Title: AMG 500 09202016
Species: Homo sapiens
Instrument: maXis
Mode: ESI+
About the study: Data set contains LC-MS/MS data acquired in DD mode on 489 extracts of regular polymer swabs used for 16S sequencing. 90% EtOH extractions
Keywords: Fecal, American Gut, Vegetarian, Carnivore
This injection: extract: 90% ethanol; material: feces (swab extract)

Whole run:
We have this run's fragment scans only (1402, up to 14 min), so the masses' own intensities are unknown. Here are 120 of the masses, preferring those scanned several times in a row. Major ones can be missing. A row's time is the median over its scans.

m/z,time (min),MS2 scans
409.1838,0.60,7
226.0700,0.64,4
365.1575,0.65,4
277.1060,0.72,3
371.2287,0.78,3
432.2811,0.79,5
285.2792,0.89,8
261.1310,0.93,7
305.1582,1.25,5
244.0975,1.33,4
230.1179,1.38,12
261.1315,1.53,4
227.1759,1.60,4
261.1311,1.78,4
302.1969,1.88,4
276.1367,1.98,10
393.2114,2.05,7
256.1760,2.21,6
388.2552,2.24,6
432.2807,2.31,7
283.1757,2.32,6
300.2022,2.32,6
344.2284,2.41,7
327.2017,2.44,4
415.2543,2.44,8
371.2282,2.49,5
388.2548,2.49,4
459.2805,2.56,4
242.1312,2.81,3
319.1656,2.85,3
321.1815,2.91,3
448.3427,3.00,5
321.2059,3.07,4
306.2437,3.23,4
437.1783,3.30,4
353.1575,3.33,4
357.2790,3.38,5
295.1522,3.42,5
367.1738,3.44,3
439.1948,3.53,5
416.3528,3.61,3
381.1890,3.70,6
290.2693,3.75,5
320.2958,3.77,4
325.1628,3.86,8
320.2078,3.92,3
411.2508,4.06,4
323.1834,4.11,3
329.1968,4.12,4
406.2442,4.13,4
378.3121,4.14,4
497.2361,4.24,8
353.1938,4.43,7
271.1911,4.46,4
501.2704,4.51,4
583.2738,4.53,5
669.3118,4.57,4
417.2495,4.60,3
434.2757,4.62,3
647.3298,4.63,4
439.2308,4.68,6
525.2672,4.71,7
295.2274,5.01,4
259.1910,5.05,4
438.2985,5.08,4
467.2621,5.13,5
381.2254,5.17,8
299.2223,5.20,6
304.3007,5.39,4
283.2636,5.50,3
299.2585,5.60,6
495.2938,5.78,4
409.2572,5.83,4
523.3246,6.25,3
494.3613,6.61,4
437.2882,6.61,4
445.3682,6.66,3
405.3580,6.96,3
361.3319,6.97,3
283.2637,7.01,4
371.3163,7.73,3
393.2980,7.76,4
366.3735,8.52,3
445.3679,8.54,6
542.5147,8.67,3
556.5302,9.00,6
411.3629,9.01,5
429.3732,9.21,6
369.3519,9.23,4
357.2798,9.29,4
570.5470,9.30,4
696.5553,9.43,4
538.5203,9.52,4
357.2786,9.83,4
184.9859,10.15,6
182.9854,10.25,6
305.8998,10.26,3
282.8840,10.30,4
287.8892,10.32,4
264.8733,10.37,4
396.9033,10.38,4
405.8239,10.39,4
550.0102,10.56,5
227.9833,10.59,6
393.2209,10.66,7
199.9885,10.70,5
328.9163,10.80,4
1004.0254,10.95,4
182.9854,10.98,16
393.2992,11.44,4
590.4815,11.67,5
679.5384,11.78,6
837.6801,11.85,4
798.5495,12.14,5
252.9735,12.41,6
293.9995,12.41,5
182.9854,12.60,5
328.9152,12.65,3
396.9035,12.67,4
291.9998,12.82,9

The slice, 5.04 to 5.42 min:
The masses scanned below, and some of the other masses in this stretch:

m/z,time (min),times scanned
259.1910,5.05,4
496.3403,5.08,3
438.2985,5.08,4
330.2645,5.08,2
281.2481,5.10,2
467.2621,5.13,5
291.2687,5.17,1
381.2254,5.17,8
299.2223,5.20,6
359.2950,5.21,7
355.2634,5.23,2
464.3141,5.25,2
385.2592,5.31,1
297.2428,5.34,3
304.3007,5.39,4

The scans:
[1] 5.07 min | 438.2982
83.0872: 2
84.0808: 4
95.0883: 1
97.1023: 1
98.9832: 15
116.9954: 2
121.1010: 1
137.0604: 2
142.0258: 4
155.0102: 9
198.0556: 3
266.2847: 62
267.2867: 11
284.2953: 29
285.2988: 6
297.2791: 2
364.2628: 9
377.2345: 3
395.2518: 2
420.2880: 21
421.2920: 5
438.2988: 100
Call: Level 3: C21H44NO6P | [M+H]+ | LPE O-16:1 or isomer. Compound class: ether lysophosphatidylethanolamine.
Peak assignments:
m/z 84.0808 C5H10N+
m/z 98.9832 H4O4P+
m/z 142.0258 C2H9NO4P+
m/z 155.0102 C3H8O5P+
m/z 266.2847 C18H36N+
m/z 284.2953 C18H38NO+
m/z 420.2880 C21H43NO5P+ (loss of H2O)
m/z 438.2988 precursor

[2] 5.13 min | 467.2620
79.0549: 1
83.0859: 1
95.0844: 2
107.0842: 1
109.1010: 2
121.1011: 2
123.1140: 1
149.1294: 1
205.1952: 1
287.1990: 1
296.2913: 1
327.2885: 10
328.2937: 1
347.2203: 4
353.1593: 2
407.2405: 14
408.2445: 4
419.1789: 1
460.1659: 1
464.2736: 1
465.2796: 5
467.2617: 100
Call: C23H40NaO8+; most likely C23H40O8 as [M+Na]+. No structure assigned.
Peak assignments:
m/z 79.0549 C6H7+
m/z 83.0859 C6H11+
m/z 109.1010 C8H13+
m/z 121.1011 C9H13+
m/z 205.1952 C15H25+
m/z 287.1990 C17H28NaO2+
m/z 327.2885 C20H39O3+
m/z 347.2203 C19H32NaO4+
m/z 407.2405 C21H36NaO6+ (loss of C2H4O2)
m/z 467.2617 precursor

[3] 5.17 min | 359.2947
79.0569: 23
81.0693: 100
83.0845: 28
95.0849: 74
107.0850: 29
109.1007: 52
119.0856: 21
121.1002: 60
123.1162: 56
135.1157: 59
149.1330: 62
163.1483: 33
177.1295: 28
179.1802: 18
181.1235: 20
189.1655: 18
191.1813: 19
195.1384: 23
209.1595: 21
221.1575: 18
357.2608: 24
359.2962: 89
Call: Tentatively Lithocholic acid, CC(CCC(=O)O)C1CCC2C3CCC4CC(O)CCC4(C)C3CCC12C (C24H40O3, [M+H-H2O]+). Likely class: Steroids and steroid derivatives.
Peak assignments:
m/z 81.0693 C6H9+
m/z 95.0849 C7H11+
m/z 107.0850 C8H11+
m/z 109.1007 C8H13+
m/z 119.0856 C9H11+
m/z 121.1002 C9H13+
m/z 123.1162 C9H15+
m/z 149.1330 C11H17+
m/z 163.1483 C12H19+
m/z 179.1802 C13H23+
m/z 195.1384 C12H19O2+
m/z 359.2962 precursor
Chance of each structure for C24H40O3 [M+H-H2O]+:
58% Lithocholic acid, CC(CCC(=O)O)C1CCC2C3CCC4CC(O)CCC4(C)C3CCC12C
4% CC(CCC(=O)O)C1CCC2C3CCC4CCCC(O)C4(C)C3CCC12C
3% 7alpha-Hydroxy-5beta-cholan-24-oic Acid, CC(CCC(=O)O)C1CCC2C3C(O)CC4CCCCC4(C)C3CCC12C
35% none of these

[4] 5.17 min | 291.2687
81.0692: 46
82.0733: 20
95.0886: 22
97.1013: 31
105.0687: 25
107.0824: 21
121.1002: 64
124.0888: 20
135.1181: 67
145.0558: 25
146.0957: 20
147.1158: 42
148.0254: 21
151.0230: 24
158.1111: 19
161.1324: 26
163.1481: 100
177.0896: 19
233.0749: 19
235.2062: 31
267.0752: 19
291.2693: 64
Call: The ion is C20H35O+.

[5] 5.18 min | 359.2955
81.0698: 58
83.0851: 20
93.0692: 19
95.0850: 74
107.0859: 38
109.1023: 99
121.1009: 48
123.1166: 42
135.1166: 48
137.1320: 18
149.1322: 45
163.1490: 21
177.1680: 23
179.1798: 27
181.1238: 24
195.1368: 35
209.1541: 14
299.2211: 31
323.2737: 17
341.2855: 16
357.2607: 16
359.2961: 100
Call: The ion is C24H39O2+.
Peak assignments:
m/z 81.0698 C6H9+
m/z 83.0851 C6H11+
m/z 93.0692 C7H9+
m/z 95.0850 C7H11+
m/z 107.0859 C8H11+
m/z 121.1009 C9H13+
m/z 123.1166 C9H15+
m/z 135.1166 C10H15+
m/z 137.1320 C10H17+
m/z 149.1322 C11H17+
m/z 163.1490 C12H19+
m/z 179.1798 C13H23+
m/z 209.1541 C13H21O2+
m/z 323.2737 C24H35+ (loss of 2 H2O)
m/z 359.2961 precursor

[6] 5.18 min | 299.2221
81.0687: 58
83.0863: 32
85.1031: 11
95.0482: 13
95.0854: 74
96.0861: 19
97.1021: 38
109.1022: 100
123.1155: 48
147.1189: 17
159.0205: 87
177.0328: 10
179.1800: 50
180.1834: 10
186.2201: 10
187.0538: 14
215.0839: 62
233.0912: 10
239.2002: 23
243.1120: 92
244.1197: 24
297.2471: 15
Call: The ion is C17H31O4+. This scan alone may not settle the call.

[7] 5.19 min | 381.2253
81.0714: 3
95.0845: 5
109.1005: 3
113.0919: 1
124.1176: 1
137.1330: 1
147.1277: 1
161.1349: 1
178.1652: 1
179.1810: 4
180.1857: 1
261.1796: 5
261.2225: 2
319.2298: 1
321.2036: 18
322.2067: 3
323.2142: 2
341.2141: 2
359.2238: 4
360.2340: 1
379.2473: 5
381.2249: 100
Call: Best ion formula, uncertain: C19H34NaO6+. This scan alone may not settle the call.

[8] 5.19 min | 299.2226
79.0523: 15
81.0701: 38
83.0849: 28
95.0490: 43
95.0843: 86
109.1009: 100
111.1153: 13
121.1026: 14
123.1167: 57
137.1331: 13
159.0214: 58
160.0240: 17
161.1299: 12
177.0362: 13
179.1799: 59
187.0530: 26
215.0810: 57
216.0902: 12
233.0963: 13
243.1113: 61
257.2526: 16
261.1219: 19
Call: The ion is C17H31O4+. This scan alone may not settle the call.

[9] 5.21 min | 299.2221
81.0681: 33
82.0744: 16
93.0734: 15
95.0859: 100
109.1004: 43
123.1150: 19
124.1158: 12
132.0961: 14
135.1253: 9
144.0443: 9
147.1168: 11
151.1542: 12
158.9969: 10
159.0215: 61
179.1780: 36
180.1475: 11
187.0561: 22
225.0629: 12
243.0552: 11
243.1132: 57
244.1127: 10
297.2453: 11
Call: Best ion formula, uncertain: C17H31O4+.

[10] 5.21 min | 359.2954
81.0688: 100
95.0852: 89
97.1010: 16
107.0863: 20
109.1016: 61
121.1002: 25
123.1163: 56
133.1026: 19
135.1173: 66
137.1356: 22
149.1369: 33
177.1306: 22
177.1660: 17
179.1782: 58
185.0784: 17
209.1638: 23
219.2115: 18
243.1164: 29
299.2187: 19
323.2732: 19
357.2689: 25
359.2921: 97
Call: Losses from the precursor: 2 H2O to 323.2732. Fragments with one fitting formula: 135.1173 C10H15+, 123.1163 C9H15+, 109.1016 C8H13+, 97.1010 C7H13+, 95.0852 C7H11+.

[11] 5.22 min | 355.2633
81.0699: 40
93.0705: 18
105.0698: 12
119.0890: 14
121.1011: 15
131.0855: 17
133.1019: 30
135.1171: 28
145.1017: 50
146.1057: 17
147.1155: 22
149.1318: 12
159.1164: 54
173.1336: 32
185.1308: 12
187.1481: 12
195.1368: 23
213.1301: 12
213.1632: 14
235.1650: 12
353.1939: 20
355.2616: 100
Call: The ion is C24H35O2+.

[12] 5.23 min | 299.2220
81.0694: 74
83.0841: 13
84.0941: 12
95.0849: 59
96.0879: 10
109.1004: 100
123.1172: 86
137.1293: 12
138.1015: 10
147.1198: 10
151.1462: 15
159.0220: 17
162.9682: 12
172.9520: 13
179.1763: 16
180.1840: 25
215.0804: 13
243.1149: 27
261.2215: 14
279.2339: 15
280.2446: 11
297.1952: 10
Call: Best ion formula, uncertain: C17H31O4+.
Peak assignments:
m/z 81.0694 C6H9+
m/z 95.0849 C7H11+
m/z 109.1004 C8H13+
m/z 123.1172 C9H15+

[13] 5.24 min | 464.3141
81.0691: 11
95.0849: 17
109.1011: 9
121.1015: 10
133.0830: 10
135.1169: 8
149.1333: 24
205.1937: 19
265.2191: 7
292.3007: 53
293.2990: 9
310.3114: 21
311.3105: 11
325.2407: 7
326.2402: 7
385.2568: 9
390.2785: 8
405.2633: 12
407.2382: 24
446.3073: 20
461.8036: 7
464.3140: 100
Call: A weak lead: LPE O-18:2, C23H46NO6P, [M+H]+.
Peak assignments:
m/z 81.0691 C6H9+
m/z 95.0849 C7H11+
m/z 109.1011 C8H13+
m/z 121.1015 C9H13+
m/z 135.1169 C10H15+
m/z 149.1333 C11H17+
m/z 292.3007 C20H38N+
m/z 310.3114 C20H40NO+
m/z 325.2407 C22H31NO+•
m/z 464.3140 precursor

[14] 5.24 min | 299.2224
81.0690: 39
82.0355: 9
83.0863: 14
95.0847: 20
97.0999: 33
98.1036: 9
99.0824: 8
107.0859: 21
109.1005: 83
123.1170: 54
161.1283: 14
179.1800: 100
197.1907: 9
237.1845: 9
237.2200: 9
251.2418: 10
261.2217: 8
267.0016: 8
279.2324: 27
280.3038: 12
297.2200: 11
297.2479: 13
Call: Best ion formula, uncertain: C17H31O4+.
Peak assignments:
m/z 81.0690 C6H9+
m/z 83.0863 C6H11+
m/z 95.0847 C7H11+
m/z 107.0859 C8H11+
m/z 109.1005 C8H13+
m/z 123.1170 C9H15+
m/z 179.1800 C13H23+
m/z 197.1907 C13H25O+
m/z 237.1845 C15H25O2+ (loss of C2H6O2)

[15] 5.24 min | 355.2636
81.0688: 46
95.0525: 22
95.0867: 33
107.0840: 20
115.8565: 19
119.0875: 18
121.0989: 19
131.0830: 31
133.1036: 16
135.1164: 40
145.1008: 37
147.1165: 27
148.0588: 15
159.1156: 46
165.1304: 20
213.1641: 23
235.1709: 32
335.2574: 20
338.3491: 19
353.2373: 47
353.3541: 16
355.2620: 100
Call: The ion is C24H35O2+.

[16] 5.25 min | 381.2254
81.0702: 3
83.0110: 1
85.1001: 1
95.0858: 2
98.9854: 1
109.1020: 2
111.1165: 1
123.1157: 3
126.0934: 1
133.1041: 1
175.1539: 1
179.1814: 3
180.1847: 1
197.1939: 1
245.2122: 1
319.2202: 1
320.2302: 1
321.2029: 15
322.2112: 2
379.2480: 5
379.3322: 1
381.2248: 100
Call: Best ion formula, uncertain: C19H34NaO6+. This scan alone may not settle the call.
Peak assignments:
m/z 81.0702 C6H9+
m/z 83.0110 C2H4NaO2+
m/z 95.0858 C7H11+
m/z 109.1020 C8H13+
m/z 111.1165 C8H15+
m/z 321.2029 C17H30NaO4+ (loss of C2H4O2)
m/z 381.2248 precursor

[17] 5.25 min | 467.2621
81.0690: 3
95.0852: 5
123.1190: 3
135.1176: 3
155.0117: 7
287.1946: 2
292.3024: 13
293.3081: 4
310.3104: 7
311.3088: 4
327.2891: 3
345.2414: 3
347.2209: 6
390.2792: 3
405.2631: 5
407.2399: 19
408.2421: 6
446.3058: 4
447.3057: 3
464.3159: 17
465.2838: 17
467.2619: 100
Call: Best ion formula, uncertain: C23H40NaO8+.

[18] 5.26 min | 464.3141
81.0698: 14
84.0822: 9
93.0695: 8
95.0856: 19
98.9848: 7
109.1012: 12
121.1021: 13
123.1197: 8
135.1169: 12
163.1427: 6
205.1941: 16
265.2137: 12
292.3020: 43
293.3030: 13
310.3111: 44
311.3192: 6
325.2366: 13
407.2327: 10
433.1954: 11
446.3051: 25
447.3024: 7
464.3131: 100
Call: A weak lead: LPE O-18:2, C23H46NO6P, [M+H]+.

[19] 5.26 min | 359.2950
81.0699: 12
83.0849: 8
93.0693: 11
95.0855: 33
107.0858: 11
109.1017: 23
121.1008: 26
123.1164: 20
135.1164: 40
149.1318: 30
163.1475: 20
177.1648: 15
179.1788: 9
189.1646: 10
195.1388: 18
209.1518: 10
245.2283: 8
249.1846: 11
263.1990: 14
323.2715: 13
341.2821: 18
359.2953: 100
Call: Tentatively Lithocholic acid, CC(CCC(=O)O)C1CCC2C3CCC4CC(O)CCC4(C)C3CCC12C (C24H40O3, [M+H-H2O]+). Likely class: Steroids and steroid derivatives.
Peak assignments:
m/z 81.0699 C6H9+
m/z 83.0849 C6H11+
m/z 93.0693 C7H9+
m/z 95.0855 C7H11+
m/z 107.0858 C8H11+
m/z 109.1017 C8H13+
m/z 121.1008 C9H13+
m/z 123.1164 C9H15+
m/z 135.1164 C10H15+
m/z 149.1318 C11H17+
m/z 163.1475 C12H19+
m/z 179.1788 C13H23+
m/z 189.1646 C14H21+
m/z 195.1388 C12H19O2+
m/z 249.1846 C16H25O2+
m/z 359.2953 precursor
Chance of each structure for C24H40O3 [M+H-H2O]+:
59% Lithocholic acid, CC(CCC(=O)O)C1CCC2C3CCC4CC(O)CCC4(C)C3CCC12C
4% CC(CCC(=O)O)C1CCC2C3CCC4CCCC(O)C4(C)C3CCC12C
3% 7alpha-Hydroxy-5beta-cholan-24-oic Acid, CC(CCC(=O)O)C1CCC2C3C(O)CC4CCCCC4(C)C3CCC12C
34% none of these

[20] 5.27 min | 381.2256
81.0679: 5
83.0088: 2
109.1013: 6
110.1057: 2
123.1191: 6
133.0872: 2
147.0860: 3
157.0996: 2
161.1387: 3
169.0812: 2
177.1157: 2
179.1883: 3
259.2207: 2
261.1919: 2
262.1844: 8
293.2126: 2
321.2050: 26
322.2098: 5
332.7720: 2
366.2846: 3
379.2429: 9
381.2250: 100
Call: Best ion formula, uncertain: C19H34NaO6+.

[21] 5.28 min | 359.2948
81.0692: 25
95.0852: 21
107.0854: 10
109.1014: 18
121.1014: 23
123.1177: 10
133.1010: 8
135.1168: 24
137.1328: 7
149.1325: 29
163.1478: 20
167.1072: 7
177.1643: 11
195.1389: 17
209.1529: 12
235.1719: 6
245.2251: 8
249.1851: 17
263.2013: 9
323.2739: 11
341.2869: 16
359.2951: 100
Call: Tentatively Lithocholic acid, CC(CCC(=O)O)C1CCC2C3CCC4CC(O)CCC4(C)C3CCC12C (C24H40O3, [M+H-H2O]+). Likely class: Steroids and steroid derivatives.
Peak assignments:
m/z 81.0692 C6H9+
m/z 95.0852 C7H11+
m/z 107.0854 C8H11+
m/z 109.1014 C8H13+
m/z 121.1014 C9H13+
m/z 123.1177 C9H15+
m/z 133.1010 C10H13+
m/z 135.1168 C10H15+
m/z 137.1328 C10H17+
m/z 149.1325 C11H17+
m/z 163.1478 C12H19+
m/z 167.1072 C10H15O2+
m/z 177.1643 C13H21+
m/z 195.1389 C12H19O2+
m/z 209.1529 C13H21O2+
m/z 249.1851 C16H25O2+
m/z 263.2013 C17H27O2+ (loss of C7H12)
m/z 323.2739 C24H35+ (loss of 2 H2O)
m/z 359.2951 precursor
Chance of each structure for C24H40O3 [M+H-H2O]+:
52% Lithocholic acid, CC(CCC(=O)O)C1CCC2C3CCC4CC(O)CCC4(C)C3CCC12C
4% CC(CCC(=O)O)C1CCC2C3CCC4(O)CCCCC4(C)C3CCC12C
4% CC(CCC(=O)O)C1CCC2C3CCC4CCCC(O)C4(C)C3CCC12C
40% none of these

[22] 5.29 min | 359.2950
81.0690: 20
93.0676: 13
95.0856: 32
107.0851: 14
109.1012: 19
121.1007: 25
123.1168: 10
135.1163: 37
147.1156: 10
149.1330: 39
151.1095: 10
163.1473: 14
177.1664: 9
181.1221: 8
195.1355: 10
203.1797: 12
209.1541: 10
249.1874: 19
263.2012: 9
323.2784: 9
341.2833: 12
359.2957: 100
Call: Tentatively Lithocholic acid, CC(CCC(=O)O)C1CCC2C3CCC4CC(O)CCC4(C)C3CCC12C (C24H40O3, [M+H-H2O]+). Likely class: Steroids and steroid derivatives.
Peak assignments:
m/z 81.0690 C6H9+
m/z 95.0856 C7H11+
m/z 107.0851 C8H11+
m/z 109.1012 C8H13+
m/z 121.1007 C9H13+
m/z 123.1168 C9H15+
m/z 135.1163 C10H15+
m/z 149.1330 C11H17+
m/z 163.1473 C12H19+
m/z 181.1221 C11H17O2+
m/z 203.1797 C15H23+
m/z 209.1541 C13H21O2+
m/z 263.2012 C17H27O2+ (loss of C7H12)
m/z 341.2833 C24H37O+ (loss of H2O)
m/z 359.2957 precursor
Chance of each structure for C24H40O3 [M+H-H2O]+:
59% Lithocholic acid, CC(CCC(=O)O)C1CCC2C3CCC4CC(O)CCC4(C)C3CCC12C
4% CC(CCC(=O)O)C1CCC2C3CCC4CCCC(O)C4(C)C3CCC12C
3% 7alpha-Hydroxy-5beta-cholan-24-oic Acid, CC(CCC(=O)O)C1CCC2C3C(O)CC4CCCCC4(C)C3CCC12C
34% none of these

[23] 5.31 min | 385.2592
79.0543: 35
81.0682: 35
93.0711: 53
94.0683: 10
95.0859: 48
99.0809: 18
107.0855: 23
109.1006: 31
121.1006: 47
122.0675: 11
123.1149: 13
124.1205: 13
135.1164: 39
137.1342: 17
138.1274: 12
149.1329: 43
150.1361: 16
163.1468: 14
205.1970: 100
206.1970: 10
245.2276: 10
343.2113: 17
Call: Best ion formula, uncertain: C21H37O6+. This scan alone may not settle the call.
Peak assignments:
m/z 79.0543 C6H7+
m/z 95.0859 C7H11+
m/z 99.0809 C6H11O+
m/z 107.0855 C8H11+
m/z 109.1006 C8H13+
m/z 121.1006 C9H13+
m/z 135.1164 C10H15+
m/z 149.1329 C11H17+
m/z 343.2113 C18H31O6+ (loss of C3H6)

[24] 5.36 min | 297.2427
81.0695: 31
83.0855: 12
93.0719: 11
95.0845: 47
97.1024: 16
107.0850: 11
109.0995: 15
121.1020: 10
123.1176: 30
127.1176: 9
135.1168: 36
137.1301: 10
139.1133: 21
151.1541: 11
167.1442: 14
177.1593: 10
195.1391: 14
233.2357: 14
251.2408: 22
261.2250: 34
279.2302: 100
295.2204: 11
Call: The ion is C18H33O3+.

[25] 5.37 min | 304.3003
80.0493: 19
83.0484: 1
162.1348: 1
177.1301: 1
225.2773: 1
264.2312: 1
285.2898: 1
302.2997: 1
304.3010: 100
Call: The ion is C21H38N+. Likely class: Pyridines and derivatives.
Peak assignments:
m/z 80.0493 C5H6N+
m/z 304.3010 precursor

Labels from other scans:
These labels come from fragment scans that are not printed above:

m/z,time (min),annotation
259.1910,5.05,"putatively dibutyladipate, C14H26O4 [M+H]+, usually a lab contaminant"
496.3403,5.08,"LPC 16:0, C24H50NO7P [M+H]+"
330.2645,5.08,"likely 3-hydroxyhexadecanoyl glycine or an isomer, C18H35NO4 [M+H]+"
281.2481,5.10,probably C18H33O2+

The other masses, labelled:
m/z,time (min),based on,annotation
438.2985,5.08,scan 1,"tentatively LPE O-16:1 or an isomer, C21H44NO6P [M+H]+"
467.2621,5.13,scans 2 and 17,probably C23H40O8 [M+Na]+
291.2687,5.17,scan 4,probably C20H35O+
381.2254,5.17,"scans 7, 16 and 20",tentatively C19H34NaO6+
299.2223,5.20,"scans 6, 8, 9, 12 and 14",probably C17H31O4+
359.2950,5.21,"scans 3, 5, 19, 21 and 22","tentatively Lithocholic acid, C24H40O3 [M+H-H2O]+"
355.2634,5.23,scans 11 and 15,probably C24H35O2+
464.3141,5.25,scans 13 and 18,"tentatively LPE O-18:2, C23H46NO6P [M+H]+"
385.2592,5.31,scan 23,tentatively C21H37O6+
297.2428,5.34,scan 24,probably C18H33O3+
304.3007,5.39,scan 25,C21H38N+